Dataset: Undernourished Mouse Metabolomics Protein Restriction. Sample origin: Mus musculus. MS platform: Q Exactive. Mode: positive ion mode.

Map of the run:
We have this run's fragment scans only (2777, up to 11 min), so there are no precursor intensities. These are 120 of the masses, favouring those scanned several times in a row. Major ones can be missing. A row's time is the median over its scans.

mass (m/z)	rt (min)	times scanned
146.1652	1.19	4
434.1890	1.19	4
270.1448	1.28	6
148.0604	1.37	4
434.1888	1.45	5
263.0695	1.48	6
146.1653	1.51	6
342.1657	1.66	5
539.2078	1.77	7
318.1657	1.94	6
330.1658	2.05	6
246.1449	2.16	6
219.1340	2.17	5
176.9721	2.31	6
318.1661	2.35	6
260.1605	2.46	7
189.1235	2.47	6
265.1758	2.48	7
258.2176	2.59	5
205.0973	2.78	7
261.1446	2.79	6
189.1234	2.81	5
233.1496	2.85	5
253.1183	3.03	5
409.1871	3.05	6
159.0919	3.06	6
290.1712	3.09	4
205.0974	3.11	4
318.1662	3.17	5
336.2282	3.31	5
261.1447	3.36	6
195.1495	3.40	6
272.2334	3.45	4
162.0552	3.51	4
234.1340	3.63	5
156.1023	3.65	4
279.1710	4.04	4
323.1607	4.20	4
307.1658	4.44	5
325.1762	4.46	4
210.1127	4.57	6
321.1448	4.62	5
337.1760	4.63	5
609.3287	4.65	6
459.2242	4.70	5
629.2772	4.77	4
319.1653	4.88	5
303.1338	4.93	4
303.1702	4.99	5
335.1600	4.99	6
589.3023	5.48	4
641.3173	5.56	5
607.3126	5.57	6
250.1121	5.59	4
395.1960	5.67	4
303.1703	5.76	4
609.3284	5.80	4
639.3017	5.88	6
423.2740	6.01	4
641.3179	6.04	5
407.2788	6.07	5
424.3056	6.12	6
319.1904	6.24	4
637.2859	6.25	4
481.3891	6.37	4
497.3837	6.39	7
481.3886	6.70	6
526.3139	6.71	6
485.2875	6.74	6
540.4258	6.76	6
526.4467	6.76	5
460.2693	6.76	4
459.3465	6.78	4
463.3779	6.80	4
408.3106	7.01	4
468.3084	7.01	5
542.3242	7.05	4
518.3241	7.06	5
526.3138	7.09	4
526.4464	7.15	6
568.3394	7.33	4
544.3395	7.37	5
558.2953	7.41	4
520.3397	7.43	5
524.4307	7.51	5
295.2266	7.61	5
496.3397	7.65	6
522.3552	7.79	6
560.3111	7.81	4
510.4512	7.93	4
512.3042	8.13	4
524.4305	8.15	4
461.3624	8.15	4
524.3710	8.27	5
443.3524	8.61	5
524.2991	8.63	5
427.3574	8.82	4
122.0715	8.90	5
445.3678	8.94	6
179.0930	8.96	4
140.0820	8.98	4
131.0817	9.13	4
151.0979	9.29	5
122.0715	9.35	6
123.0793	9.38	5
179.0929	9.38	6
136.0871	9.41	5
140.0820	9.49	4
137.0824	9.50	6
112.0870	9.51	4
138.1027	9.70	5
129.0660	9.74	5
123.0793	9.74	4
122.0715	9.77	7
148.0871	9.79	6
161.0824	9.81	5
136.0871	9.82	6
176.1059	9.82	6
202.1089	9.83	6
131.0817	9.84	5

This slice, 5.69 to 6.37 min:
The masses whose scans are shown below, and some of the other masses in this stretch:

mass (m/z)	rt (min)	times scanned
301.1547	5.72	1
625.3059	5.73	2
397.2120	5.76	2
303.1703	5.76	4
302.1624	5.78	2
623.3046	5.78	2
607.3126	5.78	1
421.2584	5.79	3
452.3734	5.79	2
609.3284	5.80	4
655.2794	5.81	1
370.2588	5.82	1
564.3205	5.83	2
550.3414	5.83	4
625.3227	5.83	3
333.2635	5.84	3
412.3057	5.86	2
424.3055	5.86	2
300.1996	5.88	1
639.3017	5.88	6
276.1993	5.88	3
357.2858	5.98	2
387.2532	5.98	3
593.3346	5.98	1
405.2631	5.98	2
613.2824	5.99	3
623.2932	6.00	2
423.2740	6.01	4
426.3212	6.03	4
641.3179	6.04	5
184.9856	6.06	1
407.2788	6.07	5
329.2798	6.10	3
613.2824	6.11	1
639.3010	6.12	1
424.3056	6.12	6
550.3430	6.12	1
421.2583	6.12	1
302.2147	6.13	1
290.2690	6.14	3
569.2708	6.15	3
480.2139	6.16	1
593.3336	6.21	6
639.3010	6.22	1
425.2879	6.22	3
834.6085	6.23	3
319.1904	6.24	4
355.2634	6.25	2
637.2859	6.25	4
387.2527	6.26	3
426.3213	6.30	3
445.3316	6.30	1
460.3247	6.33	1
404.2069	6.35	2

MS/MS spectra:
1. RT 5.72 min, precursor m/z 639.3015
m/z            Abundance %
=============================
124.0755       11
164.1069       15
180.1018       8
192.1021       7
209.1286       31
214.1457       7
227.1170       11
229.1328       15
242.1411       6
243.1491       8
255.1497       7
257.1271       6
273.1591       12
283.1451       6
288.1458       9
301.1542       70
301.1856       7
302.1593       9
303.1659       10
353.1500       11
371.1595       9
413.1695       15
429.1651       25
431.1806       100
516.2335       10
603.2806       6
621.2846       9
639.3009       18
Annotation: By mass alone: 164.1069 C10H14NO+, 124.0755 C7H10NO+. No formula scored well. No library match.

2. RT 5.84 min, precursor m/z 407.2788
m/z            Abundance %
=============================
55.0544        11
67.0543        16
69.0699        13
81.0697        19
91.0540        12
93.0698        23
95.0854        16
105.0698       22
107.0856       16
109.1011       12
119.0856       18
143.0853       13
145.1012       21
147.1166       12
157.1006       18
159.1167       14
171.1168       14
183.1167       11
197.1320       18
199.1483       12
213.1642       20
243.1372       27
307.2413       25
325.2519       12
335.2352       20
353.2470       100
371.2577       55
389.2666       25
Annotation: [M+H]+ of 3-alpha-7-beta-12-keto (C24H38O5); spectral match. CC(CCC(=O)O)C1CCC2C3C(O)CC4CC(O)CCC4(C)C3CC(=O)C12C. (Lipids and lipid-like molecules > Steroids and steroid derivatives).
Peak formulas, by exact mass: m/z 371.2577 C24H35O3+ loss of 2 H2O; m/z 353.2470 C24H33O2+ loss of 3 H2O; m/z 325.2519 C23H33O+; m/z 307.2413 C23H31+; m/z 213.1642 C16H21+; m/z 199.1483 C15H19+; m/z 197.1320 C15H17+; m/z 183.1167 C14H15+; m/z 171.1168 C13H15+; m/z 159.1167 C12H15+; m/z 157.1006 C12H13+; m/z 147.1166 C11H15+; m/z 145.1012 C11H13+; m/z 143.0853 C11H11+; m/z 119.0856 C9H11+; m/z 109.1011 C8H13+; m/z 107.0856 C8H11+; m/z 105.0698 C8H9+; m/z 95.0854 C7H11+; m/z 93.0698 C7H9+; m/z 91.0540 C7H7+; m/z 81.0697 C6H9+

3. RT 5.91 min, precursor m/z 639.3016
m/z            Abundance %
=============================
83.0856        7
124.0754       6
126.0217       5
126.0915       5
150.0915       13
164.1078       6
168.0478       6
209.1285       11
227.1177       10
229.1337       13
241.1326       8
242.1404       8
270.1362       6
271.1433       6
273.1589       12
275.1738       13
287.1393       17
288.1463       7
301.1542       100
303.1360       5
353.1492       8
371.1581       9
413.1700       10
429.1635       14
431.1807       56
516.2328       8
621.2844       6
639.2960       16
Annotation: By mass alone: 150.0915 C9H12NO+, 126.0915 C7H12NO+, 124.0754 C7H10NO+, 83.0856 C6H11+. No formula scored well. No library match.

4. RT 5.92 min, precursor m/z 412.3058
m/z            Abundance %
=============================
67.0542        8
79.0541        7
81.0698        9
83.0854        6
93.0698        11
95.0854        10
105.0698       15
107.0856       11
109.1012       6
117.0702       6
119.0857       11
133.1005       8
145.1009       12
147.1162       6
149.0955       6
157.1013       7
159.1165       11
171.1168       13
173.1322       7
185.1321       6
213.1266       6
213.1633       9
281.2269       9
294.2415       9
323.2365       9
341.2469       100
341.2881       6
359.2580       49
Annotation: [M+NH4]+ of C23H38O5; best candidate, uncertain: Norcholic acid, CC(CC(=O)O)C1CCC2C3C(O)CC4CC(O)CCC4(C)C3CC(O)C12C. Estimated probability 0.51. Class: Steroids and steroid derivatives.
Possible structures for C23H38O5 [M+NH4]+ (probability): 0.51 Norcholic acid, CC(CC(=O)O)C1CCC2C3C(O)CC4CC(O)CCC4(C)C3CC(O)C12C; 0.08 CC(CCC(=O)O)C1CCC2C1C(O)CC1C2C(O)CC2CC(O)CCC21C; 0.05 CC(CCC(=O)O)C1CCC2C3C(O)CC4CC(O)CCC4C3CC(O)C12C; 0.04 Noravicholic acid, CC(CC(=O)O)C1C(O)CC2C3C(O)CC4CC(O)CCC4(C)C3CCC21C; 0.04 CC(CCC(=O)O)C1C(O)CC2C1CCC1C2C(O)CC2CC(O)CCC21C; 0.28 something else
Peak formulas, by exact mass: m/z 359.2580 C23H35O3+ loss of 2 H2O + NH3; m/z 341.2469 C23H33O2+; m/z 323.2365 C23H31O+; m/z 294.2415 C18H32NO2+; m/z 281.2269 C21H29+; m/z 213.1633 C16H21+; m/z 213.1266 C15H17O+; m/z 185.1321 C14H17+; m/z 173.1322 C13H17+; m/z 171.1168 C13H15+; m/z 159.1165 C12H15+; m/z 157.1013 C12H13+; m/z 149.0955 C10H13O+; m/z 147.1162 C11H15+; m/z 145.1009 C11H13+; m/z 133.1005 C10H13+; m/z 119.0857 C9H11+; m/z 117.0702 C9H9+; m/z 109.1012 C8H13+; m/z 107.0856 C8H11+; m/z 105.0698 C8H9+; m/z 95.0854 C7H11+; m/z 93.0698 C7H9+; m/z 83.0854 C6H11+; m/z 81.0698 C6H9+; m/z 79.0541 C6H7+; m/z 67.0542 C5H7+

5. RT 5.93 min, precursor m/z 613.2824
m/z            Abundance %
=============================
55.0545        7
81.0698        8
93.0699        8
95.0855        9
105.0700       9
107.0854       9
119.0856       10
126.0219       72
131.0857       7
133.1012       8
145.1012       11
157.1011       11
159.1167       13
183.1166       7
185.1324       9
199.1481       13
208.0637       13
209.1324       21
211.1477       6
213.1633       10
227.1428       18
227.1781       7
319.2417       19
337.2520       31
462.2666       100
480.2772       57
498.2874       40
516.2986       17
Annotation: The ion is C26H49N2O10S2+. Estimated probability 0.97. Class: Steroids and steroid derivatives.
Peak formulas, by exact mass: m/z 516.2986 C26H46NO7S+ loss of H3NO3S; m/z 227.1428 C16H19O+; m/z 213.1633 C16H21+; m/z 211.1477 C16H19+; m/z 208.0637 C7H14NO4S+; m/z 199.1481 C15H19+; m/z 185.1324 C14H17+; m/z 183.1166 C14H15+; m/z 159.1167 C12H15+; m/z 157.1011 C12H13+; m/z 145.1012 C11H13+; m/z 133.1012 C10H13+; m/z 131.0857 C10H11+; m/z 126.0219 C2H8NO3S+; m/z 119.0856 C9H11+; m/z 107.0854 C8H11+; m/z 105.0700 C8H9+; m/z 95.0855 C7H11+; m/z 93.0699 C7H9+; m/z 81.0698 C6H9+; m/z 55.0545 C4H7+

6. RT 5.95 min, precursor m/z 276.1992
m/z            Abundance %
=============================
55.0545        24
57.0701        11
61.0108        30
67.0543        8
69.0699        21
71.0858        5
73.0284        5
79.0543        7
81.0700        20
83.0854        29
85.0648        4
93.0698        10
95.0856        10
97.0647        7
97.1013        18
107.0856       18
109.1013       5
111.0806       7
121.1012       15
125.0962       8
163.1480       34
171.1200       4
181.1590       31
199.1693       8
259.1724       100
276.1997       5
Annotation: Ion formula probably C14H30NO2S+. A better scan would help confirm this. Estimated probability 0.74.
Possible structures for C14H26O2S [M+NH4]+ (probability): 0.10 CCCCCCCCCC1CC(=O)OCCS1 (in silico); 0.90 something else
Peak formulas, by exact mass: m/z 276.1997 C14H30NO2S+ (precursor); m/z 259.1724 C14H27O2S+ loss of NH3; m/z 199.1693 C12H23O2+ loss of C2H7NS; m/z 181.1590 C12H21O+; m/z 171.1200 C10H19S+; m/z 163.1480 C12H19+; m/z 125.0962 C8H13O+; m/z 121.1012 C9H13+; m/z 111.0806 C7H11O+; m/z 109.1013 C8H13+; m/z 107.0856 C8H11+; m/z 97.1013 C7H13+; m/z 97.0647 C6H9O+; m/z 95.0856 C7H11+; m/z 93.0698 C7H9+; m/z 85.0648 C5H9O+; m/z 83.0854 C6H11+; m/z 81.0700 C6H9+; m/z 79.0543 C6H7+; m/z 73.0284 C3H5O2+; m/z 71.0858 C5H11+; m/z 69.0699 C5H9+; m/z 67.0543 C5H7+; m/z 61.0108 C2H5S+; m/z 57.0701 C4H9+; m/z 55.0545 C4H7+

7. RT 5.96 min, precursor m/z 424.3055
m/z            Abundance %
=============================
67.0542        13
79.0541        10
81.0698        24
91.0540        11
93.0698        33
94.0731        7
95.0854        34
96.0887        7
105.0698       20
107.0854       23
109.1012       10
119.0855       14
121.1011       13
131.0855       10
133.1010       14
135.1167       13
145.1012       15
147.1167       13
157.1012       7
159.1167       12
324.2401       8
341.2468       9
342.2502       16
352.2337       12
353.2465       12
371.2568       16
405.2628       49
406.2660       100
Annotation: Elutes with scan 2, and together they fit one molecule, C24H38O5, as [M+H]+ there and [M+NH4]+ here. That would make the ion C24H42NO5+.
Possible structures for C24H38O5 [M+NH4]+ (probability): 0.17 3-Dehydrocholic acid, CC(CCC(=O)O)C1CCC2C3C(O)CC4CC(=O)CCC4(C)C3CC(O)C12C; 0.83 something else
Peak formulas, by exact mass: m/z 371.2568 C24H35O3+ loss of 2 H2O + NH3; m/z 353.2465 C24H33O2+; m/z 341.2468 C23H33O2+; m/z 159.1167 C12H15+; m/z 157.1012 C12H13+; m/z 147.1167 C11H15+; m/z 145.1012 C11H13+; m/z 135.1167 C10H15+; m/z 133.1010 C10H13+; m/z 131.0855 C10H11+; m/z 121.1011 C9H13+; m/z 119.0855 C9H11+; m/z 109.1012 C8H13+; m/z 107.0854 C8H11+; m/z 105.0698 C8H9+; m/z 95.0854 C7H11+; m/z 93.0698 C7H9+; m/z 91.0540 C7H7+; m/z 81.0698 C6H9+; m/z 79.0541 C6H7+; m/z 67.0542 C5H7+

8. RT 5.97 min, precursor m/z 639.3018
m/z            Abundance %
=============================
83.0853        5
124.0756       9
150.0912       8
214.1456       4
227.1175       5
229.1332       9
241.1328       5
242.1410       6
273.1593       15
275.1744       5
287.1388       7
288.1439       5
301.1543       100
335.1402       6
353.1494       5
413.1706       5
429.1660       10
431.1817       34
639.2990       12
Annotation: By mass alone: 150.0912 C9H12NO+, 124.0756 C7H10NO+, 83.0853 C6H11+. No formula scored well. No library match.

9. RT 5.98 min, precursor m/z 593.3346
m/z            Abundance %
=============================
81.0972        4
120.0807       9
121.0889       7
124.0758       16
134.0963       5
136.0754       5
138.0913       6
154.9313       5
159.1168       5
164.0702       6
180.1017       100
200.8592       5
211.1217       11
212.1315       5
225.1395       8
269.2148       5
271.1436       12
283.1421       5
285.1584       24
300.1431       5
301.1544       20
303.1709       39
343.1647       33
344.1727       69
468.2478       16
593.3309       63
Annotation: [M+H]+ of C33H44N4O6; best candidate, uncertain: Urobilinogen, CCC1=C(C)C(Cc2[nH]c(Cc3[nH]c(CC4NC(=O)C(C)=C4CC)c(C)c3CCC(=O)O)c(CCC(=O)O)c2C)NC1=O. Estimated probability 0.68. Class: Tetrapyrroles and derivatives.
Possible structures for C33H44N4O6 [M+H]+ (probability): 0.68 Urobilinogen, CCC1=C(C)C(Cc2[nH]c(Cc3[nH]c(CC4NC(=O)C(C)=C4CC)c(C)c3CCC(=O)O)c(CCC(=O)O)c2C)NC1=O; 0.06 CCC1=C(C)C(Cc2[nH]c(Cc3[nH]c(CC4NC(=O)C(CC)=C4C)c(C)c3CCC(=O)O)c(CCC(=O)O)c2C)NC1=O; 0.26 something else
Peak formulas, by exact mass: m/z 593.3309 C33H45N4O6+ (precursor); m/z 468.2478 C26H34N3O5+; m/z 344.1727 C19H24N2O4+•; m/z 343.1647 C19H23N2O4+; m/z 303.1709 C17H23N2O3+; m/z 301.1544 C17H21N2O3+; m/z 300.1431 C14H22NO6+; m/z 285.1584 C17H21N2O2+; m/z 271.1436 C16H19N2O2+; m/z 225.1395 C15H17N2+; m/z 180.1017 C10H14NO2+; m/z 164.0702 C9H10NO2+; m/z 159.1168 C12H15+; m/z 138.0913 C8H12NO+; m/z 136.0754 C8H10NO+; m/z 134.0963 C9H12N+; m/z 124.0758 C7H10NO+; m/z 120.0807 C8H10N+

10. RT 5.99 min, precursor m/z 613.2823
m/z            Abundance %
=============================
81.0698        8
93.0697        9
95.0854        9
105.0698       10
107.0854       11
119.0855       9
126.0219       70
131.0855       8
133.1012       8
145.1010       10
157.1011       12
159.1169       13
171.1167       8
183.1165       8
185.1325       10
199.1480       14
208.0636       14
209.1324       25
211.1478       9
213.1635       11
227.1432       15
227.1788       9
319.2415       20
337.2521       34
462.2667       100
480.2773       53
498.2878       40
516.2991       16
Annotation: The ion is C26H49N2O10S2+. Estimated probability 0.97. Class: Steroids and steroid derivatives.
Peak formulas, by exact mass: m/z 516.2991 C26H46NO7S+ loss of H3NO3S; m/z 227.1788 C17H23+; m/z 227.1432 C16H19O+; m/z 213.1635 C16H21+; m/z 211.1478 C16H19+; m/z 208.0636 C7H14NO4S+; m/z 199.1480 C15H19+; m/z 185.1325 C14H17+; m/z 183.1165 C14H15+; m/z 171.1167 C13H15+; m/z 159.1169 C12H15+; m/z 157.1011 C12H13+; m/z 145.1010 C11H13+; m/z 133.1012 C10H13+; m/z 131.0855 C10H11+; m/z 126.0219 C2H8NO3S+; m/z 119.0855 C9H11+; m/z 107.0854 C8H11+; m/z 105.0698 C8H9+; m/z 95.0854 C7H11+; m/z 93.0697 C7H9+; m/z 81.0698 C6H9+

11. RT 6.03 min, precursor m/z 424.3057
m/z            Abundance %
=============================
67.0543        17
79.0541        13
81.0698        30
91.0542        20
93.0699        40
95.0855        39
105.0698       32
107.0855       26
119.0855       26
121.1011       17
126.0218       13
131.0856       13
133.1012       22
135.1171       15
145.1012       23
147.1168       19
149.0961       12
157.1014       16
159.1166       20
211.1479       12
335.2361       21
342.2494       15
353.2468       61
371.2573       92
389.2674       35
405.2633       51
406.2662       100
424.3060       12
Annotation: Appears at about the same time as scan 2, and together they fit one molecule, C24H38O5, as [M+H]+ there and [M+NH4]+ here. The ion is then C24H42NO5+.
Possible structures for C24H38O5 [M+NH4]+ (probability): 0.17 3-Dehydrocholic acid, CC(CCC(=O)O)C1CCC2C3C(O)CC4CC(=O)CCC4(C)C3CC(O)C12C; 0.83 something else
Peak formulas, by exact mass: m/z 424.3060 C24H42NO5+ (precursor); m/z 389.2674 C24H37O4+ loss of H2O + NH3; m/z 371.2573 C24H35O3+ loss of 2 H2O + NH3; m/z 353.2468 C24H33O2+; m/z 335.2361 C24H31O+; m/z 211.1479 C16H19+; m/z 159.1166 C12H15+; m/z 157.1014 C12H13+; m/z 149.0961 C10H13O+; m/z 147.1168 C11H15+; m/z 145.1012 C11H13+; m/z 135.1171 C10H15+; m/z 133.1012 C10H13+; m/z 131.0856 C10H11+; m/z 121.1011 C9H13+; m/z 119.0855 C9H11+; m/z 107.0855 C8H11+; m/z 105.0698 C8H9+; m/z 95.0855 C7H11+; m/z 93.0699 C7H9+; m/z 91.0542 C7H7+; m/z 81.0698 C6H9+; m/z 79.0541 C6H7+; m/z 67.0543 C5H7+

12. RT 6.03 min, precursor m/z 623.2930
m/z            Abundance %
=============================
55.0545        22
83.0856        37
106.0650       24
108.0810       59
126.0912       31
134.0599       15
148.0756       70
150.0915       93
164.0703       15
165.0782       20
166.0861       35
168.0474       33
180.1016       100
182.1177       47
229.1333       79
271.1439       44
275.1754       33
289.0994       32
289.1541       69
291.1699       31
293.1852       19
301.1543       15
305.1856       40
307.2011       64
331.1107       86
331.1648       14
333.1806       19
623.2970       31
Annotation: Ion formula probably C33H43N4O6S+. Estimated probability 0.65.
Peak formulas, by exact mass: m/z 333.1806 C18H25N2O4+; m/z 307.2011 C17H27N2O3+; m/z 305.1856 C17H25N2O3+; m/z 293.1852 C16H25N2O3+; m/z 291.1699 C16H23N2O3+; m/z 289.1541 C16H21N2O3+; m/z 289.0994 C15H17N2O2S+; m/z 275.1754 C16H23N2O2+; m/z 229.1333 C14H17N2O+; m/z 182.1177 C10H16NO2+; m/z 180.1016 C10H14NO2+; m/z 168.0474 C8H10NOS+; m/z 166.0861 C9H12NO2+; m/z 165.0782 C9H11NO2+•; m/z 164.0703 C9H10NO2+; m/z 150.0915 C9H12NO+; m/z 148.0756 C9H10NO+; m/z 134.0599 C8H8NO+; m/z 126.0912 C7H12NO+; m/z 108.0810 C7H10N+; m/z 106.0650 C7H8N+; m/z 83.0856 C6H11+; m/z 55.0545 C4H7+

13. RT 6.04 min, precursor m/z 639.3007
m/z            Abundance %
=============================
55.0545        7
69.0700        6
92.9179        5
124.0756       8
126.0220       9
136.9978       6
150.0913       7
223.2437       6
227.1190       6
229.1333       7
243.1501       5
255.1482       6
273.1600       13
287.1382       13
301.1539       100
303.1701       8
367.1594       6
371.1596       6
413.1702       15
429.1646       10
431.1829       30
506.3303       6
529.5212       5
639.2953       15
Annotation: By mass alone: 150.0913 C9H12NO+, 124.0756 C7H10NO+, 69.0700 C5H9+, 55.0545 C4H7+. No formula scored well. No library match.

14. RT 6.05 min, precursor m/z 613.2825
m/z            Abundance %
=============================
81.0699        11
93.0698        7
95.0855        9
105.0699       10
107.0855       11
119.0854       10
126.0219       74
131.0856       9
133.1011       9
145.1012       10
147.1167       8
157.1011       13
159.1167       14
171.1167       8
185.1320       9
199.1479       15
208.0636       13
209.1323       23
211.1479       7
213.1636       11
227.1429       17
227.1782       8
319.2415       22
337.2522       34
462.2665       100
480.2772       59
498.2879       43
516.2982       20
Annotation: The ion is C26H49N2O10S2+. Estimated probability 0.97. Class: Steroids and steroid derivatives.
Peak formulas, by exact mass: m/z 516.2982 C26H46NO7S+ loss of H3NO3S; m/z 227.1429 C16H19O+; m/z 213.1636 C16H21+; m/z 211.1479 C16H19+; m/z 208.0636 C7H14NO4S+; m/z 199.1479 C15H19+; m/z 185.1320 C14H17+; m/z 171.1167 C13H15+; m/z 159.1167 C12H15+; m/z 157.1011 C12H13+; m/z 147.1167 C11H15+; m/z 145.1012 C11H13+; m/z 133.1011 C10H13+; m/z 131.0856 C10H11+; m/z 126.0219 C2H8NO3S+; m/z 119.0854 C9H11+; m/z 107.0855 C8H11+; m/z 105.0699 C8H9+; m/z 95.0855 C7H11+; m/z 93.0698 C7H9+; m/z 81.0699 C6H9+

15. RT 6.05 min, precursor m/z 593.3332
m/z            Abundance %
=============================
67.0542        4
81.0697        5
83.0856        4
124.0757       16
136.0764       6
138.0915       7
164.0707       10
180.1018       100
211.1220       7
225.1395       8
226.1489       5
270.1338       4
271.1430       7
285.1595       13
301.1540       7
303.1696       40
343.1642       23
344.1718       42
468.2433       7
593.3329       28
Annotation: [M+H]+ of C33H44N4O6; best candidate, uncertain: Urobilinogen, CCC1=C(C)C(Cc2[nH]c(Cc3[nH]c(CC4NC(=O)C(C)=C4CC)c(C)c3CCC(=O)O)c(CCC(=O)O)c2C)NC1=O. Estimated probability 0.69. Class: Tetrapyrroles and derivatives.
Possible structures for C33H44N4O6 [M+H]+ (probability): 0.69 Urobilinogen, CCC1=C(C)C(Cc2[nH]c(Cc3[nH]c(CC4NC(=O)C(C)=C4CC)c(C)c3CCC(=O)O)c(CCC(=O)O)c2C)NC1=O; 0.06 CCC1=C(C)C(Cc2[nH]c(Cc3[nH]c(CC4NC(=O)C(CC)=C4C)c(C)c3CCC(=O)O)c(CCC(=O)O)c2C)NC1=O; 0.25 something else
Peak formulas, by exact mass: m/z 593.3329 C33H45N4O6+ (precursor); m/z 344.1718 C19H24N2O4+•; m/z 343.1642 C19H23N2O4+; m/z 303.1696 C17H23N2O3+; m/z 301.1540 C17H21N2O3+; m/z 285.1595 C17H21N2O2+; m/z 271.1430 C16H19N2O2+; m/z 270.1338 C13H20NO5+; m/z 211.1220 C14H15N2+; m/z 180.1018 C10H14NO2+; m/z 164.0707 C9H10NO2+; m/z 138.0915 C8H12NO+; m/z 136.0764 C8H10NO+; m/z 124.0757 C7H10NO+; m/z 83.0856 C6H11+; m/z 81.0697 C6H9+; m/z 67.0542 C5H7+

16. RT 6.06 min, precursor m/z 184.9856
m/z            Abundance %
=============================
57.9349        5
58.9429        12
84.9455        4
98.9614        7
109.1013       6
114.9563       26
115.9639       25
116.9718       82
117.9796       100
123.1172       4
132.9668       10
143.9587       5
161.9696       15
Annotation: Likely inorganic or metal-containing ion. Estimated probability 0.80.

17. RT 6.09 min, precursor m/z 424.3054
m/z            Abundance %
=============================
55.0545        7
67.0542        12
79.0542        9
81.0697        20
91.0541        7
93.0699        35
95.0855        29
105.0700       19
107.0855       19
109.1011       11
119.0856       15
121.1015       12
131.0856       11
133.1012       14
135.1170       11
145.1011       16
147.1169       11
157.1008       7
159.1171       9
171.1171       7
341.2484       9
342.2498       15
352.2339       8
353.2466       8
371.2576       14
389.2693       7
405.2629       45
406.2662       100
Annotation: This mass peaks at the same time as that of scan 2, and together they fit one molecule, C24H38O5, as [M+H]+ there and [M+NH4]+ here. The ion is then C24H42NO5+.
Possible structures for C24H38O5 [M+NH4]+ (probability): 0.16 3-Dehydrocholic acid, CC(CCC(=O)O)C1CCC2C3C(O)CC4CC(=O)CCC4(C)C3CC(O)C12C; 0.84 something else
Peak formulas, by exact mass: m/z 389.2693 C24H37O4+ loss of H2O + NH3; m/z 371.2576 C24H35O3+ loss of 2 H2O + NH3; m/z 353.2466 C24H33O2+; m/z 341.2484 C23H33O2+; m/z 171.1171 C13H15+; m/z 159.1171 C12H15+; m/z 157.1008 C12H13+; m/z 147.1169 C11H15+; m/z 145.1011 C11H13+; m/z 135.1170 C10H15+; m/z 133.1012 C10H13+; m/z 131.0856 C10H11+; m/z 121.1015 C9H13+; m/z 119.0856 C9H11+; m/z 109.1011 C8H13+; m/z 107.0855 C8H11+; m/z 105.0700 C8H9+; m/z 95.0855 C7H11+; m/z 93.0699 C7H9+; m/z 91.0541 C7H7+; m/z 81.0697 C6H9+; m/z 79.0542 C6H7+; m/z 67.0542 C5H7+; m/z 55.0545 C4H7+

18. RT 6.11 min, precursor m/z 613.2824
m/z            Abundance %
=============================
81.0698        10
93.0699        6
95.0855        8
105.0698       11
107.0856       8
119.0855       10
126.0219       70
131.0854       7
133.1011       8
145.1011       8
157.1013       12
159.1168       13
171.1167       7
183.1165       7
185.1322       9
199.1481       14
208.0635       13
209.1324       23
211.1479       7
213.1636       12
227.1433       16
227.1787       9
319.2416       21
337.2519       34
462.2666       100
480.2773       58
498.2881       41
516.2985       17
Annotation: The ion is C26H49N2O10S2+. Estimated probability 0.97. Class: Steroids and steroid derivatives.
Peak formulas, by exact mass: m/z 516.2985 C26H46NO7S+ loss of H3NO3S; m/z 227.1787 C17H23+; m/z 227.1433 C16H19O+; m/z 213.1636 C16H21+; m/z 211.1479 C16H19+; m/z 208.0635 C7H14NO4S+; m/z 199.1481 C15H19+; m/z 185.1322 C14H17+; m/z 183.1165 C14H15+; m/z 171.1167 C13H15+; m/z 159.1168 C12H15+; m/z 157.1013 C12H13+; m/z 145.1011 C11H13+; m/z 133.1011 C10H13+; m/z 131.0854 C10H11+; m/z 126.0219 C2H8NO3S+; m/z 119.0855 C9H11+; m/z 107.0856 C8H11+; m/z 105.0698 C8H9+; m/z 95.0855 C7H11+; m/z 93.0699 C7H9+; m/z 81.0698 C6H9+

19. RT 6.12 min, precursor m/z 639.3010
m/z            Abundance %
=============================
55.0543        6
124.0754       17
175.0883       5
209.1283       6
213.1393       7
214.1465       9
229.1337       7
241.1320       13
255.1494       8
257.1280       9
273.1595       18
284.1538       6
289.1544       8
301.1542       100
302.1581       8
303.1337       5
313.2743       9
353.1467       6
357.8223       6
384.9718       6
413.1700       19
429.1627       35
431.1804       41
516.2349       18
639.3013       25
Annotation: By mass alone: 124.0754 C7H10NO+, 55.0543 C4H7+. No formula scored well. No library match.

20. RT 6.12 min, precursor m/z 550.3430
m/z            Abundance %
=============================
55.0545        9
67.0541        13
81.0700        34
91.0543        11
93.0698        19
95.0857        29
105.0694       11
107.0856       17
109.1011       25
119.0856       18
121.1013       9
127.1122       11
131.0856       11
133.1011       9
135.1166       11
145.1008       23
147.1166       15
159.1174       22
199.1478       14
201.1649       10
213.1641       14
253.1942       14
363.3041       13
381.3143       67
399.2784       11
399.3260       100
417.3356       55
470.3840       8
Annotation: The ion is C27H52NO8S+. Estimated probability 0.99. Class: Steroids and steroid derivatives.
Peak formulas, by exact mass: m/z 470.3840 C27H52NO5+ loss of SO3; m/z 253.1942 C19H25+; m/z 213.1641 C16H21+; m/z 199.1478 C15H19+; m/z 159.1174 C12H15+; m/z 147.1166 C11H15+; m/z 145.1008 C11H13+; m/z 135.1166 C10H15+; m/z 133.1011 C10H13+; m/z 131.0856 C10H11+; m/z 127.1122 C8H15O+; m/z 121.1013 C9H13+; m/z 119.0856 C9H11+; m/z 109.1011 C8H13+; m/z 107.0856 C8H11+; m/z 105.0694 C8H9+; m/z 95.0857 C7H11+; m/z 93.0698 C7H9+; m/z 91.0543 C7H7+; m/z 81.0700 C6H9+; m/z 67.0541 C5H7+; m/z 55.0545 C4H7+

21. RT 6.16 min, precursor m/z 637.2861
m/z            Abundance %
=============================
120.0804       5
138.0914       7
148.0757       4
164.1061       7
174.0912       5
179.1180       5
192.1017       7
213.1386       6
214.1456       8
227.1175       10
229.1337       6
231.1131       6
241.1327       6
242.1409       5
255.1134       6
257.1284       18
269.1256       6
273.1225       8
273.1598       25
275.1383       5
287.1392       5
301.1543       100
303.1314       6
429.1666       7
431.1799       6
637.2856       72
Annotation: By mass alone: 138.0914 C8H12NO+, 120.0804 C8H10N+. Ranked ion formulas (unconfirmed): C33H41N4O9+, score 0.11. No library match.

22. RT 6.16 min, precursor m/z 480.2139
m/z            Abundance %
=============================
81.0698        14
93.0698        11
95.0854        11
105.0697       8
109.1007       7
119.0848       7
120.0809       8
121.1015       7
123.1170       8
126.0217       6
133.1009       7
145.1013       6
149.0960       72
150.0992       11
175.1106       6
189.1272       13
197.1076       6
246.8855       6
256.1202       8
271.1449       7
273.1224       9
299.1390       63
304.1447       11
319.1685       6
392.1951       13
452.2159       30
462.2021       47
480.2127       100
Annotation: Ion formula probably C26H30N3O6+. Estimated probability 0.78.
Possible structures for C26H29N3O6 [M+H]+ (probability): 0.05 C=CC1=C(C)C(=Cc2[nH]c(Cc3[nH]c(C=O)c(C)c3CCC(=O)O)c(CCC(=O)O)c2C)NC1=O; 0.05 C=CC1=C(C)C(=O)NC1=Cc1[nH]c(Cc2[nH]c(C=O)c(C)c2CCC(=O)O)c(CCC(=O)O)c1C; 0.90 something else
Peak formulas, by exact mass: m/z 480.2127 C26H30N3O6+ (precursor); m/z 462.2021 C26H28N3O5+ loss of H2O; m/z 452.2159 C25H30N3O5+ loss of CO; m/z 392.1951 C23H26N3O3+ loss of C3H4O3; m/z 319.1685 C22H23O2+; m/z 304.1447 C19H18N3O+; m/z 299.1390 C17H19N2O3+; m/z 273.1224 C15H17N2O3+; m/z 271.1449 C16H19N2O2+; m/z 256.1202 C15H16N2O2+•; m/z 197.1076 C13H13N2+; m/z 189.1272 C13H17O+; m/z 149.0960 C10H13O+; m/z 145.1013 C11H13+; m/z 133.1009 C10H13+; m/z 123.1170 C9H15+; m/z 121.1015 C9H13+; m/z 120.0809 C8H10N+; m/z 119.0848 C9H11+; m/z 109.1007 C8H13+; m/z 105.0697 C8H9+; m/z 95.0854 C7H11+; m/z 93.0698 C7H9+; m/z 81.0698 C6H9+

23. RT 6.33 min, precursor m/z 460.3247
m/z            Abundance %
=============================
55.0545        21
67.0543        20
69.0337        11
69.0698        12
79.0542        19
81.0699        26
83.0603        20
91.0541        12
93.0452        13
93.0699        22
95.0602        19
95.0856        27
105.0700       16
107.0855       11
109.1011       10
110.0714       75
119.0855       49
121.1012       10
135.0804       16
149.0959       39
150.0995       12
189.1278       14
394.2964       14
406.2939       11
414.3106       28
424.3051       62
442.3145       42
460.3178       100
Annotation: Mass differences fit H2O to 442.3145, 3 H2O to 406.2939. By mass alone: 149.0959 C10H13O+, 135.0804 C9H11O+, 121.1012 C9H13+, 119.0855 C9H11+, 110.0714 C5H8N3+, 109.1011 C8H13+, 107.0855 C8H11+, 105.0700 C8H9+, 95.0856 C7H11+, 95.0602 C5H7N2+, 93.0699 C7H9+, 93.0452 C5H5N2+, 91.0541 C7H7+, 83.0603 C4H7N2+, 81.0699 C6H9+, 79.0542 C6H7+, 69.0698 C5H9+, 69.0337 C4H5O+, 67.0543 C5H7+, 55.0545 C4H7+. No formula scored well. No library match.

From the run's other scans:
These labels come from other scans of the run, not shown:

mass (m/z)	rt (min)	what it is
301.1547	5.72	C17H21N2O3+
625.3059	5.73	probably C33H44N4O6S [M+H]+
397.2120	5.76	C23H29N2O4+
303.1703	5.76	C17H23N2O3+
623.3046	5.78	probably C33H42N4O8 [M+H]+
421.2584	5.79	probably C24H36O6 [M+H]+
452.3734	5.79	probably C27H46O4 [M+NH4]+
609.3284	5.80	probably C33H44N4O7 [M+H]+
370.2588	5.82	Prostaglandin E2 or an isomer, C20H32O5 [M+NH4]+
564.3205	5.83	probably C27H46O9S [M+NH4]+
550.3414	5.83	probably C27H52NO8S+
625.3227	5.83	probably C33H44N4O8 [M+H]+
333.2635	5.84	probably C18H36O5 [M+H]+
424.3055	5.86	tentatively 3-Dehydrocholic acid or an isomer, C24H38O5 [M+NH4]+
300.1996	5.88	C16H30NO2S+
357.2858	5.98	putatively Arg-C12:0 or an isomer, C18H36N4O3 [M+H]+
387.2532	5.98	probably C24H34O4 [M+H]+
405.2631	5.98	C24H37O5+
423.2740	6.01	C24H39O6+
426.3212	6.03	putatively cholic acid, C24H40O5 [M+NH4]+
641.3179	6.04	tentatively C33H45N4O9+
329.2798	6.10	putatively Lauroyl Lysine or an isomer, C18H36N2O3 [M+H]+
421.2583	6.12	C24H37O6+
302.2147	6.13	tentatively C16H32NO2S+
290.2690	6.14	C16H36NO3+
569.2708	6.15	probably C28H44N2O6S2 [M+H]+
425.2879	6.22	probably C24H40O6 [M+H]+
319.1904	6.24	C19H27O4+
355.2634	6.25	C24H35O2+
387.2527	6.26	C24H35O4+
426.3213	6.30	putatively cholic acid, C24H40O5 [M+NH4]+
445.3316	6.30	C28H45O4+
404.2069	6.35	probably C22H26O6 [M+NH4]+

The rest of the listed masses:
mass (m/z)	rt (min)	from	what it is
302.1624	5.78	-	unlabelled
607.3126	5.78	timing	probably [M+H-H2O]+ of the molecule that gives 625.3227 (C33H44N4O8)
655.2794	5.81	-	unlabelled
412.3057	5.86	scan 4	tentatively Norcholic acid, C23H38O5 [M+NH4]+
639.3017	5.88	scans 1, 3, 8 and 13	unlabelled
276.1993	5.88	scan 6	tentatively C14H30NO2S+
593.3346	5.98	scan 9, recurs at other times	tentatively Urobilinogen, C33H44N4O6 [M+H]+ (perhaps background, or a peak's tail)
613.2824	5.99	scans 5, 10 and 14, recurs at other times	C26H49N2O10S2+ (perhaps background, or a peak's tail)
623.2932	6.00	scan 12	tentatively C33H43N4O6S+
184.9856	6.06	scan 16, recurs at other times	probably an inorganic or metal-containing ion (perhaps background, or a peak's tail)
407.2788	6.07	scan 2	putatively 3-alpha-7-beta-12-keto, C24H38O5 [M+H]+
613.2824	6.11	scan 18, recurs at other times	C26H49N2O10S2+ (perhaps background, or a peak's tail)
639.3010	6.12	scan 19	unlabelled
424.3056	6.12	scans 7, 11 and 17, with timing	probably [M+NH4]+ of the molecule that gives 407.2788 (putatively 3-alpha-7-beta-12-keto)
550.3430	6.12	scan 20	C27H52NO8S+
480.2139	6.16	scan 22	tentatively C26H30N3O6+
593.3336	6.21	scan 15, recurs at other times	tentatively Urobilinogen, C33H44N4O6 [M+H]+ (perhaps background, or a peak's tail)
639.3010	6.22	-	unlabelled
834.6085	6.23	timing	probably [2M+NH4]+ of the molecule that gives 426.3213 (putatively cholic acid)
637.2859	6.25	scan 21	unlabelled
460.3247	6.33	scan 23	unlabelled

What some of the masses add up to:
- At 5.83 min, 2 masses probably come from one molecule, C33H44N4O8: 625.3227 [M+H]+ and 607.3126 [M+H-H2O]+.
- At 6.07 min, 2 masses probably come from one molecule, putatively 3-alpha-7-beta-12-keto (C24H38O5): 407.2788 [M+H]+ and 424.3056 [M+NH4]+.
- At 6.30 min, 2 masses probably come from one molecule, putatively cholic acid (C24H40O5): 426.3213 [M+NH4]+ and 834.6085 [2M+NH4]+.